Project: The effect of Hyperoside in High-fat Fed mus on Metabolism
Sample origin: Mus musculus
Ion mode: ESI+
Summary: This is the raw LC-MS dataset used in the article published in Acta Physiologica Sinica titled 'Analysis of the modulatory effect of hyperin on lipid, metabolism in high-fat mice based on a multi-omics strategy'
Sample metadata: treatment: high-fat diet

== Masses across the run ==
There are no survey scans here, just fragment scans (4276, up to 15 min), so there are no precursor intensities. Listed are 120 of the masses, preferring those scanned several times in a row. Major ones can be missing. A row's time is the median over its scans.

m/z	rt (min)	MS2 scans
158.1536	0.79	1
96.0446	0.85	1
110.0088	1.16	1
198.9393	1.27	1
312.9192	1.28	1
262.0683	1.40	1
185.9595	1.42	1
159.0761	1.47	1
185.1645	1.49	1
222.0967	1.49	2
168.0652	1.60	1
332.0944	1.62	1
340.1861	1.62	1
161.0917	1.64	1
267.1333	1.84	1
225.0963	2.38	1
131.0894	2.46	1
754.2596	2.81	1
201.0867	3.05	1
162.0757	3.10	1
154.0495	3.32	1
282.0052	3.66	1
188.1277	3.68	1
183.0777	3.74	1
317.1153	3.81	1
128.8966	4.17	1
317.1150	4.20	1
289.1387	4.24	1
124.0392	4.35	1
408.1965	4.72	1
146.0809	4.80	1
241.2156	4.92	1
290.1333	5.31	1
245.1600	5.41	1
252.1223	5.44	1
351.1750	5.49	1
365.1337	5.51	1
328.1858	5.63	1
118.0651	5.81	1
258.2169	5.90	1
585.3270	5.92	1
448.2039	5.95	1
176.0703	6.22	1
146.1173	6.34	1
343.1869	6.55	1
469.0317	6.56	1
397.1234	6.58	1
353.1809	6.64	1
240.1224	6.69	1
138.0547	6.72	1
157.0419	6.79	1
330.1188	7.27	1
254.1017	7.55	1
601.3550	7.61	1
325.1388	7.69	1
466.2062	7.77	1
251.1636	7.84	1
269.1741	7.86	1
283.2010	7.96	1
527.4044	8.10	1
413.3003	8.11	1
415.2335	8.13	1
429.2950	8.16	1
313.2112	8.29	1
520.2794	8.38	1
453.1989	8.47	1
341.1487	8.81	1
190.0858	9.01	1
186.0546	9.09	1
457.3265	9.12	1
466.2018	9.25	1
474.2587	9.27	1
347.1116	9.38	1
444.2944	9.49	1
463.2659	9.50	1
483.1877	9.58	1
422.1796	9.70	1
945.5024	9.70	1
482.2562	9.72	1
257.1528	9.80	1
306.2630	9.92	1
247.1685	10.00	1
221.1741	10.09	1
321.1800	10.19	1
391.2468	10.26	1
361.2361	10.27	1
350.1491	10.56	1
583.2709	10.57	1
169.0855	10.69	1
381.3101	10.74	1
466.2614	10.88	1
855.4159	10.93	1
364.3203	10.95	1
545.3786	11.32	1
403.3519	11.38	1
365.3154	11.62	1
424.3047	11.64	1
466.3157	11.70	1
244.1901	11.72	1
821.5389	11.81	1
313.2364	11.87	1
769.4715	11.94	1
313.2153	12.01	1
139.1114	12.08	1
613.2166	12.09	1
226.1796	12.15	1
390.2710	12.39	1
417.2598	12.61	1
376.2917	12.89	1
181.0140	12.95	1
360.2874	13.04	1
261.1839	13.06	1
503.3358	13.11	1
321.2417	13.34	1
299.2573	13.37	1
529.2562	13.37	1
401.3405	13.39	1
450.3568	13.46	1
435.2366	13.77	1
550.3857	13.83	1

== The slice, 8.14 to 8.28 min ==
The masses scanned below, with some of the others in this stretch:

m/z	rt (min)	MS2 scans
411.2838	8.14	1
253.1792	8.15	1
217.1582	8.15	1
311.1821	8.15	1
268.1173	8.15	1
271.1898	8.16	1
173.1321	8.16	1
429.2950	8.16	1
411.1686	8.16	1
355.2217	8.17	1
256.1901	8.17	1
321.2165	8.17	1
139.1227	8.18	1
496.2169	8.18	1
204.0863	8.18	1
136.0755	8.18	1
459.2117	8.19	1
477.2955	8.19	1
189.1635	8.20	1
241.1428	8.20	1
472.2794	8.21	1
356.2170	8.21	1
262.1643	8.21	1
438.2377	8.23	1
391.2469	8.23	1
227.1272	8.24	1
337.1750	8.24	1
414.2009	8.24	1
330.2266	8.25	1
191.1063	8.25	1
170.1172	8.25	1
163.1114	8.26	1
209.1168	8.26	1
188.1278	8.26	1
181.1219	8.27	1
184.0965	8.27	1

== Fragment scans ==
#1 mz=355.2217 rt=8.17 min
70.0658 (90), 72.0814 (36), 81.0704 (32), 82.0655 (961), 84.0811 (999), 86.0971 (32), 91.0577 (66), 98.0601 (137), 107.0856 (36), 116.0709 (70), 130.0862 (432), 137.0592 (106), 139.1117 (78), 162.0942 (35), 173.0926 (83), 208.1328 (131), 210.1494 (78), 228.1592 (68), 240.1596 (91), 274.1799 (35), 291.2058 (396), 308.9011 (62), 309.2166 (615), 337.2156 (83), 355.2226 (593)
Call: Precursor ion composition C18H31N2O5+; no structure assigned.
Peak assignments: 70.0658 C4H8N+; 82.0655 C5H8N+; 84.0811 C5H10N+; 98.0601 C5H8NO+; 116.0709 C5H10NO2+; 130.0862 C6H12NO2+; 137.0592 C8H9O2+; 139.1117 C9H15O+; 173.0926 C7H13N2O3+; 208.1328 C12H18NO2+; 210.1494 C12H20NO2+; 228.1592 C12H22NO3+; 240.1596 C13H22NO3+; 291.2058 C17H27N2O2+; 309.2166 C17H29N2O3+; 355.2226 C18H31N2O5+ precursor

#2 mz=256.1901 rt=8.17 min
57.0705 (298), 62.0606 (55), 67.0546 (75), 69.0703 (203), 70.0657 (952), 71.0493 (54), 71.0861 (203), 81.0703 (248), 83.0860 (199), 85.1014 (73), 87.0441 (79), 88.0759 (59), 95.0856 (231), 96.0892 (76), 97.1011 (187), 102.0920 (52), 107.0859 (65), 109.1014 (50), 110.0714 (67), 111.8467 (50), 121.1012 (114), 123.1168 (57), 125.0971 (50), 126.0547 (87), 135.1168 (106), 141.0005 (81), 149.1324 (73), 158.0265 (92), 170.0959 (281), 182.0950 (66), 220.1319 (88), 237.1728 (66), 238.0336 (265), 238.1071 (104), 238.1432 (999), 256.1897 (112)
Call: Best ion formula, uncertain: C14H26NO3+. Estimated probability 0.80.
Peak assignments: 57.0705 C4H9+; 62.0606 C2H8NO+; 67.0546 C5H7+; 69.0703 C5H9+; 70.0657 C4H8N+; 71.0493 C4H7O+; 71.0861 C5H11+; 81.0703 C6H9+; 83.0860 C6H11+; 85.1014 C6H13+; 87.0441 C4H7O2+; 88.0759 C4H10NO+; 95.0856 C7H11+; 97.1011 C7H13+; 102.0920 C5H12NO+; 107.0859 C8H11+; 109.1014 C8H13+; 121.1012 C9H13+; 123.1168 C9H15+; 126.0547 C6H8NO2+; 135.1168 C10H15+; 149.1324 C11H17+; 256.1897 C14H26NO3+ precursor

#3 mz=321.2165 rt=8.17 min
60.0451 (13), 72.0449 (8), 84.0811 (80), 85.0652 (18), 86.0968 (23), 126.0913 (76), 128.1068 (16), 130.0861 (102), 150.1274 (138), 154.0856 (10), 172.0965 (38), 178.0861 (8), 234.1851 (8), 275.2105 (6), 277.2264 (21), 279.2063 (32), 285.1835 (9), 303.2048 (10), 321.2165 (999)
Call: C18H29N2O3+ fits the precursor's mass; [M+H]+ of C18H28N2O3. Structure not assigned.
Peak assignments: 60.0451 C2H6NO+; 72.0449 C3H6NO+; 84.0811 C5H10N+; 85.0652 C5H9O+; 86.0968 C5H12N+; 126.0913 C7H12NO+; 128.1068 C7H14NO+; 130.0861 C6H12NO2+; 150.1274 C10H16N+; 154.0856 C8H12NO2+; 172.0965 C8H14NO3+; 178.0861 C10H12NO2+; 234.1851 C15H24NO+; 277.2264 C17H29N2O+; 279.2063 C16H27N2O2+; 321.2165 C18H29N2O3+ precursor

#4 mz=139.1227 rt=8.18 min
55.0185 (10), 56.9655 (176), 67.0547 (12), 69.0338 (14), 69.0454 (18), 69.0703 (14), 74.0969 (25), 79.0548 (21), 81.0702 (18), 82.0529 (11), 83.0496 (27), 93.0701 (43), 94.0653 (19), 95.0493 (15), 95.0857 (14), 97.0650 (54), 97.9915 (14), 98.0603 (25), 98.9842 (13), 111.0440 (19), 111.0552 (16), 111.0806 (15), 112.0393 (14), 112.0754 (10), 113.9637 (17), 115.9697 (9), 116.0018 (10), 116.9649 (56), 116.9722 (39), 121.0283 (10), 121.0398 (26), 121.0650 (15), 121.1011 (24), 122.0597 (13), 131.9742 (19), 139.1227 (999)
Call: Best ion formula, uncertain: C8H15N2+.

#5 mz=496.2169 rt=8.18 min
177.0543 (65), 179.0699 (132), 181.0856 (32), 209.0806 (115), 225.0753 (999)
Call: Likely formula C24H30O10 ([M+NH4]+, ion C24H34NO10+). Estimated probability 0.92.
Peak assignments: 177.0543 C10H9O3+; 179.0699 C10H11O3+; 209.0806 C11H13O4+; 225.0753 C11H13O5+

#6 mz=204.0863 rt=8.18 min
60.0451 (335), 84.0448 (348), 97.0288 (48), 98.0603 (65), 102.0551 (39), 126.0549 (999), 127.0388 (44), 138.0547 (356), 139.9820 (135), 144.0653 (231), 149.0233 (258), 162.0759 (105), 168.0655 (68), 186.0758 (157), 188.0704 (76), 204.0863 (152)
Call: Ion formula C8H14NO5+; adduct and structure open. Estimated probability 1.00. Likely class: Organooxygen compounds.
Peak assignments: 60.0451 C2H6NO+; 84.0448 C4H6NO+; 97.0288 C5H5O2+; 98.0603 C5H8NO+; 126.0549 C6H8NO2+; 127.0388 C6H7O3+; 138.0547 C7H8NO2+; 144.0653 C6H10NO3+; 162.0759 C6H12NO4+; 168.0655 C8H10NO3+; 186.0758 C8H12NO4+; 204.0863 C8H14NO5+ precursor

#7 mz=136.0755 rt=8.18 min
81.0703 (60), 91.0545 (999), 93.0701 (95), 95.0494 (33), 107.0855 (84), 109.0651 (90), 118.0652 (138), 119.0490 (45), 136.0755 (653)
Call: Ion formula C8H10NO+; adduct and structure open. Estimated probability 1.00.
Peak assignments: 81.0703 C6H9+; 91.0545 C7H7+; 93.0701 C7H9+; 109.0651 C7H9O+; 118.0652 C8H8N+; 119.0490 C8H7O+; 136.0755 C8H10NO+ precursor

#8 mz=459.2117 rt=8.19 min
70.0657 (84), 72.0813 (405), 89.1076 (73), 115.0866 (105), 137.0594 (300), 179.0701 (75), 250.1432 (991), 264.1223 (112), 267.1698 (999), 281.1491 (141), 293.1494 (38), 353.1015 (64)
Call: Best ion formula, uncertain: C24H31N2O7+. Estimated probability 0.63.
Peak assignments: 70.0657 C4H8N+; 72.0813 C4H10N+; 89.1076 C4H13N2+; 115.0866 C5H11N2O+; 137.0594 C8H9O2+; 179.0701 C10H11O3+; 250.1432 C14H20NO3+; 264.1223 C14H18NO4+; 267.1698 C14H23N2O3+; 281.1491 C14H21N2O4+

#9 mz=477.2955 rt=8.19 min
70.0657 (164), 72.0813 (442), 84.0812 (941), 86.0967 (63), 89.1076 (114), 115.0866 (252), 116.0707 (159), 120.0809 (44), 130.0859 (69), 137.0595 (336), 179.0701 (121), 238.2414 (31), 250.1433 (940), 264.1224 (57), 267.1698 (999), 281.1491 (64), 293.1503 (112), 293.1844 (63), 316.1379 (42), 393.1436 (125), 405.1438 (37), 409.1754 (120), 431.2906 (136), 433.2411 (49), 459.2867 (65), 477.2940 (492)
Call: Mass differences fit CH2O2 to 431.2906. Candidate ion formulas, none certain: C26H41N2O6+, score 0.70. If right, neutral C26H40N2O6, [M+H]+. Under C26H41N2O6+: fragments: 459.2867 C26H39N2O5+, 431.2906 C25H39N2O4+, 293.1503 C15H21N2O4+, 281.1491 C14H21N2O4+, 267.1698 C14H23N2O3+, 264.1224 C14H18NO4+, 250.1433 C14H20NO3+, 179.0701 C10H11O3+, 137.0595 C8H9O2+, 130.0859 C6H12NO2+, 120.0809 C8H10N+, 116.0707 C5H10NO2+, 115.0866 C5H11N2O+, 89.1076 C4H13N2+, 86.0967 C5H12N+, 84.0812 C5H10N+, 72.0813 C4H10N+, 70.0657 C4H8N+.

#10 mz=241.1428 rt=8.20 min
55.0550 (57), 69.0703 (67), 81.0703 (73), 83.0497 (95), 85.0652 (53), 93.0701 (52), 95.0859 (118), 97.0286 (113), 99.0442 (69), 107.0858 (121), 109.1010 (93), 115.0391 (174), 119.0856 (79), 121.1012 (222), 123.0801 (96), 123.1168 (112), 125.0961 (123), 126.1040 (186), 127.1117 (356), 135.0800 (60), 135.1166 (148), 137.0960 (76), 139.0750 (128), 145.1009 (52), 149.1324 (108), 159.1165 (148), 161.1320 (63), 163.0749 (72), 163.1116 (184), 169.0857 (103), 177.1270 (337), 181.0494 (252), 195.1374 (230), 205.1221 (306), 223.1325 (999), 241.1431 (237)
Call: Likely formula C13H20O4 ([M+H]+, ion C13H21O4+). Estimated probability 0.95.
Peak assignments: 55.0550 C4H7+; 69.0703 C5H9+; 81.0703 C6H9+; 83.0497 C5H7O+; 85.0652 C5H9O+; 93.0701 C7H9+; 95.0859 C7H11+; 97.0286 C5H5O2+; 99.0442 C5H7O2+; 107.0858 C8H11+; 109.1010 C8H13+; 115.0391 C5H7O3+; 119.0856 C9H11+; 121.1012 C9H13+; 123.0801 C8H11O+; 123.1168 C9H15+; 125.0961 C8H13O+; 127.1117 C8H15O+; 135.0800 C9H11O+; 135.1166 C10H15+; 137.0960 C9H13O+; 139.0750 C8H11O2+; 145.1009 C11H13+; 149.1324 C11H17+; 159.1165 C12H15+; 161.1320 C12H17+; 163.0749 C10H11O2+; 163.1116 C11H15O+; 169.0857 C9H13O3+; 177.1270 C12H17O+; 195.1374 C12H19O2+; 205.1221 C13H17O2+; 223.1325 C13H19O3+; 241.1431 C13H21O4+ precursor

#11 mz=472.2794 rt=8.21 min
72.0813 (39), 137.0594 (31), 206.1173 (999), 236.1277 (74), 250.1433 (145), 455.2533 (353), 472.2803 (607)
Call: Likely formula C26H37N3O5 ([M+H]+, ion C26H38N3O5+). Estimated probability 0.88. Likely class: Phenols.
Peak assignments: 206.1173 C12H16NO2+; 236.1277 C13H18NO3+; 250.1433 C14H20NO3+; 455.2533 C26H35N2O5+; 472.2803 C26H38N3O5+ precursor
Ranked candidates for C26H37N3O5 [M+H]+: COc1cc(CCC(=O)NCCCCNCCCNC(=O)CCc2ccc(O)cc2)ccc1O (in silico), p=18%; other, p=82%

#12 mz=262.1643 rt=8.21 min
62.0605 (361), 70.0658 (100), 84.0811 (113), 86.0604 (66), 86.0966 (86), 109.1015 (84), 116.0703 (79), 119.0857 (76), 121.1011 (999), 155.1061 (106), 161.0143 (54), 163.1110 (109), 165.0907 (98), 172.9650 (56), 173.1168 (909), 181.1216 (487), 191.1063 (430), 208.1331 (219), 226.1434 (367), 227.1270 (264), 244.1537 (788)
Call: Ion formula C12H24NO5+; adduct and structure open. Another ion of the same compound would help confirm this. Estimated probability 0.93.
Peak assignments: 109.1015 C8H13+; 119.0857 C9H11+; 121.1011 C9H13+; 155.1061 C9H15O2+; 163.1110 C11H15O+; 165.0907 C10H13O2+; 173.1168 C9H17O3+; 181.1216 C11H17O2+; 191.1063 C12H15O2+; 208.1331 C12H18NO2+; 226.1434 C12H20NO3+; 227.1270 C12H19O4+; 244.1537 C12H22NO4+

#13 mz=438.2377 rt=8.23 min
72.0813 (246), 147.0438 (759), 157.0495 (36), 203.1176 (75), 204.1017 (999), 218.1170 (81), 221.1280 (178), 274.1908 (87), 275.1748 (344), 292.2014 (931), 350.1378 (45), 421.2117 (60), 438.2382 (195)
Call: [M+H]+ of C25H31N3O4. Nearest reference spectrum Dicoumaroyl Spermidine, O=C(C=Cc1ccc(O)cc1)NCCCCNCCCNC(=O)C=Cc1ccc(O)cc1; the fit is partial, so an isomer is as likely. Belongs to Benzene and substituted derivatives.
Peak assignments: 72.0813 C4H10N+; 147.0438 C9H7O2+; 203.1176 C12H15N2O+; 204.1017 C12H14NO2+; 221.1280 C12H17N2O2+; 274.1908 C16H24N3O+; 275.1748 C16H23N2O2+; 292.2014 C16H26N3O2+; 421.2117 C25H29N2O4+; 438.2382 C25H32N3O4+ precursor

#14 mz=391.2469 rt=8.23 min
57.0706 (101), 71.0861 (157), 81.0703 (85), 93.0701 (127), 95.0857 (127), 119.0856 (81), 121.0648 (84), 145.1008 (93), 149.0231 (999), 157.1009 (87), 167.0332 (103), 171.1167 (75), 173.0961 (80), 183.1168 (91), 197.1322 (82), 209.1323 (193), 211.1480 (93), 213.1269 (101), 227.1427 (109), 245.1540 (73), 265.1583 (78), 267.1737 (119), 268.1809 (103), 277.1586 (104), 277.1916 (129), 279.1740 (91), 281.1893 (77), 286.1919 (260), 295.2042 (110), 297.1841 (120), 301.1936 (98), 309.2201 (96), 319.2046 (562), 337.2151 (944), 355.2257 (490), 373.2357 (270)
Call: Ion formula C23H35O5+; adduct and structure open. Estimated probability 0.99.
Peak assignments: 57.0706 C4H9+; 71.0861 C5H11+; 81.0703 C6H9+; 93.0701 C7H9+; 95.0857 C7H11+; 119.0856 C9H11+; 121.0648 C8H9O+; 145.1008 C11H13+; 149.0231 C8H5O3+; 157.1009 C12H13+; 167.0332 C8H7O4+; 171.1167 C13H15+; 173.0961 C12H13O+; 183.1168 C14H15+; 197.1322 C15H17+; 209.1323 C16H17+; 211.1480 C16H19+; 213.1269 C15H17O+; 227.1427 C16H19O+; 245.1540 C16H21O2+; 277.1586 C20H21O+; 279.1740 C20H23O+; 281.1893 C20H25O+; 286.1919 C19H26O2+•; 297.1841 C20H25O2+; 319.2046 C23H27O+; 355.2257 C23H31O3+

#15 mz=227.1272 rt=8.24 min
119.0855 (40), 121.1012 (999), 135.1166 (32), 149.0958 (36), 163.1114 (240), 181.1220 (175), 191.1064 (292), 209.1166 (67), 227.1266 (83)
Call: Ion formula C12H19O4+; adduct and structure open. Estimated probability 1.00.
Peak assignments: 119.0855 C9H11+; 121.1012 C9H13+; 163.1114 C11H15O+; 181.1220 C11H17O2+; 191.1064 C12H15O2+; 209.1166 C12H17O3+; 227.1266 C12H19O4+ precursor

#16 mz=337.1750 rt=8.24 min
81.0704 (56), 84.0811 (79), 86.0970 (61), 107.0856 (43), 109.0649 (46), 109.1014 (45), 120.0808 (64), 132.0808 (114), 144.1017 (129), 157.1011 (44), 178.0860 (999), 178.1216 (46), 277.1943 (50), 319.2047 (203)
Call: Likely formula C17H24N2O5 ([M+H]+, ion C17H25N2O5+). Estimated probability 0.92. Likely class: Carboxylic acids and derivatives.
Peak assignments: 81.0704 C6H9+; 84.0811 C5H10N+; 86.0970 C5H12N+; 107.0856 C8H11+; 109.0649 C7H9O+; 109.1014 C8H13+; 120.0808 C8H10N+; 132.0808 C9H10N+; 144.1017 C7H14NO2+; 157.1011 C12H13+; 178.0860 C10H12NO2+
Ranked candidates for C17H24N2O5 [M+H]+: CC(C)CC(NC(=O)C(Cc1ccccc1)NCC(=O)O)C(=O)O, p=23%; CCC(C)C(NC(=O)C(Cc1ccccc1)NCC(=O)O)C(=O)O (in silico), p=9%; other, p=68%

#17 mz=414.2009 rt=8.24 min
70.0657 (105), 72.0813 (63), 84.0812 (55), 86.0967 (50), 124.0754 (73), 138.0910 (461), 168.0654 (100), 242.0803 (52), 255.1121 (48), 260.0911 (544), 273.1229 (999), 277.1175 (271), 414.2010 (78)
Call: Fragments with one fitting formula: 168.0654 C8H10NO3+, 138.0910 C8H12NO+, 124.0754 C7H10NO+, 86.0967 C5H12N+, 84.0812 C5H10N+. Candidate ion formulas, none certain: C22H28N3O5+, score 0.19.

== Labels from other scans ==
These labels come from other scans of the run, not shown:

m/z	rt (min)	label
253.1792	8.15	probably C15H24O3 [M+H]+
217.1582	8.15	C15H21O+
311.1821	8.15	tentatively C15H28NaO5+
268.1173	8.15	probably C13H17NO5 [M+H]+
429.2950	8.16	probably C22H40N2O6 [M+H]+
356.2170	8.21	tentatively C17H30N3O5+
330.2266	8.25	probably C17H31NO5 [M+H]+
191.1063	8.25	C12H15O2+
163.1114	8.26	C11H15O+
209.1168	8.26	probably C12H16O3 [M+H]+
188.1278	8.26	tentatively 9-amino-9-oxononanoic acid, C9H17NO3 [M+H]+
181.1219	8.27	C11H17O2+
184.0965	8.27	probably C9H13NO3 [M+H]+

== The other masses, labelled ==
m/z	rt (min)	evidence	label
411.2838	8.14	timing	probably [M+H-H2O]+ of the molecule that gives 429.2950 (C22H40N2O6)
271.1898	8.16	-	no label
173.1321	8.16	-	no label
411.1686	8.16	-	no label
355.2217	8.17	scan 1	C18H31N2O5+
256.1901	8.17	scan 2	tentatively C14H26NO3+
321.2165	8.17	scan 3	probably C18H28N2O3 [M+H]+
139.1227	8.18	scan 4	tentatively C8H15N2+
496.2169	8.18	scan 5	probably C24H30O10 [M+NH4]+
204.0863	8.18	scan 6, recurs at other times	C8H14NO5+ (perhaps background, or a peak's tail)
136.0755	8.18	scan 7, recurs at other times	C8H10NO+ (perhaps background, or a peak's tail)
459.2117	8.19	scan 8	tentatively C24H31N2O7+
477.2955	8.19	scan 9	no label
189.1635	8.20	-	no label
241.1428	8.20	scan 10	probably C13H20O4 [M+H]+
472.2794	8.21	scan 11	probably C26H37N3O5 [M+H]+
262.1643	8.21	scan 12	probably C12H24NO5+
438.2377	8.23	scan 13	tentatively Dicoumaroyl Spermidine or an isomer, C25H31N3O4 [M+H]+
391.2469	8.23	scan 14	C23H35O5+
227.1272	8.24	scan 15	C12H19O4+
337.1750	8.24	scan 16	probably C17H24N2O5 [M+H]+
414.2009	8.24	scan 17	no label
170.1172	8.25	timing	probably [M+H-H2O]+ of the molecule that gives 188.1278 (tentatively 9-amino-9-oxononanoic acid)

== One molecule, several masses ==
- At 8.16 min, 2 masses probably come from one molecule, C22H40N2O6: 429.2950 [M+H]+ and 411.2838 [M+H-H2O]+.
- At 8.26 min, 2 masses probably come from one molecule, tentatively 9-amino-9-oxononanoic acid (C9H17NO3): 188.1278 [M+H]+ and 170.1172 [M+H-H2O]+.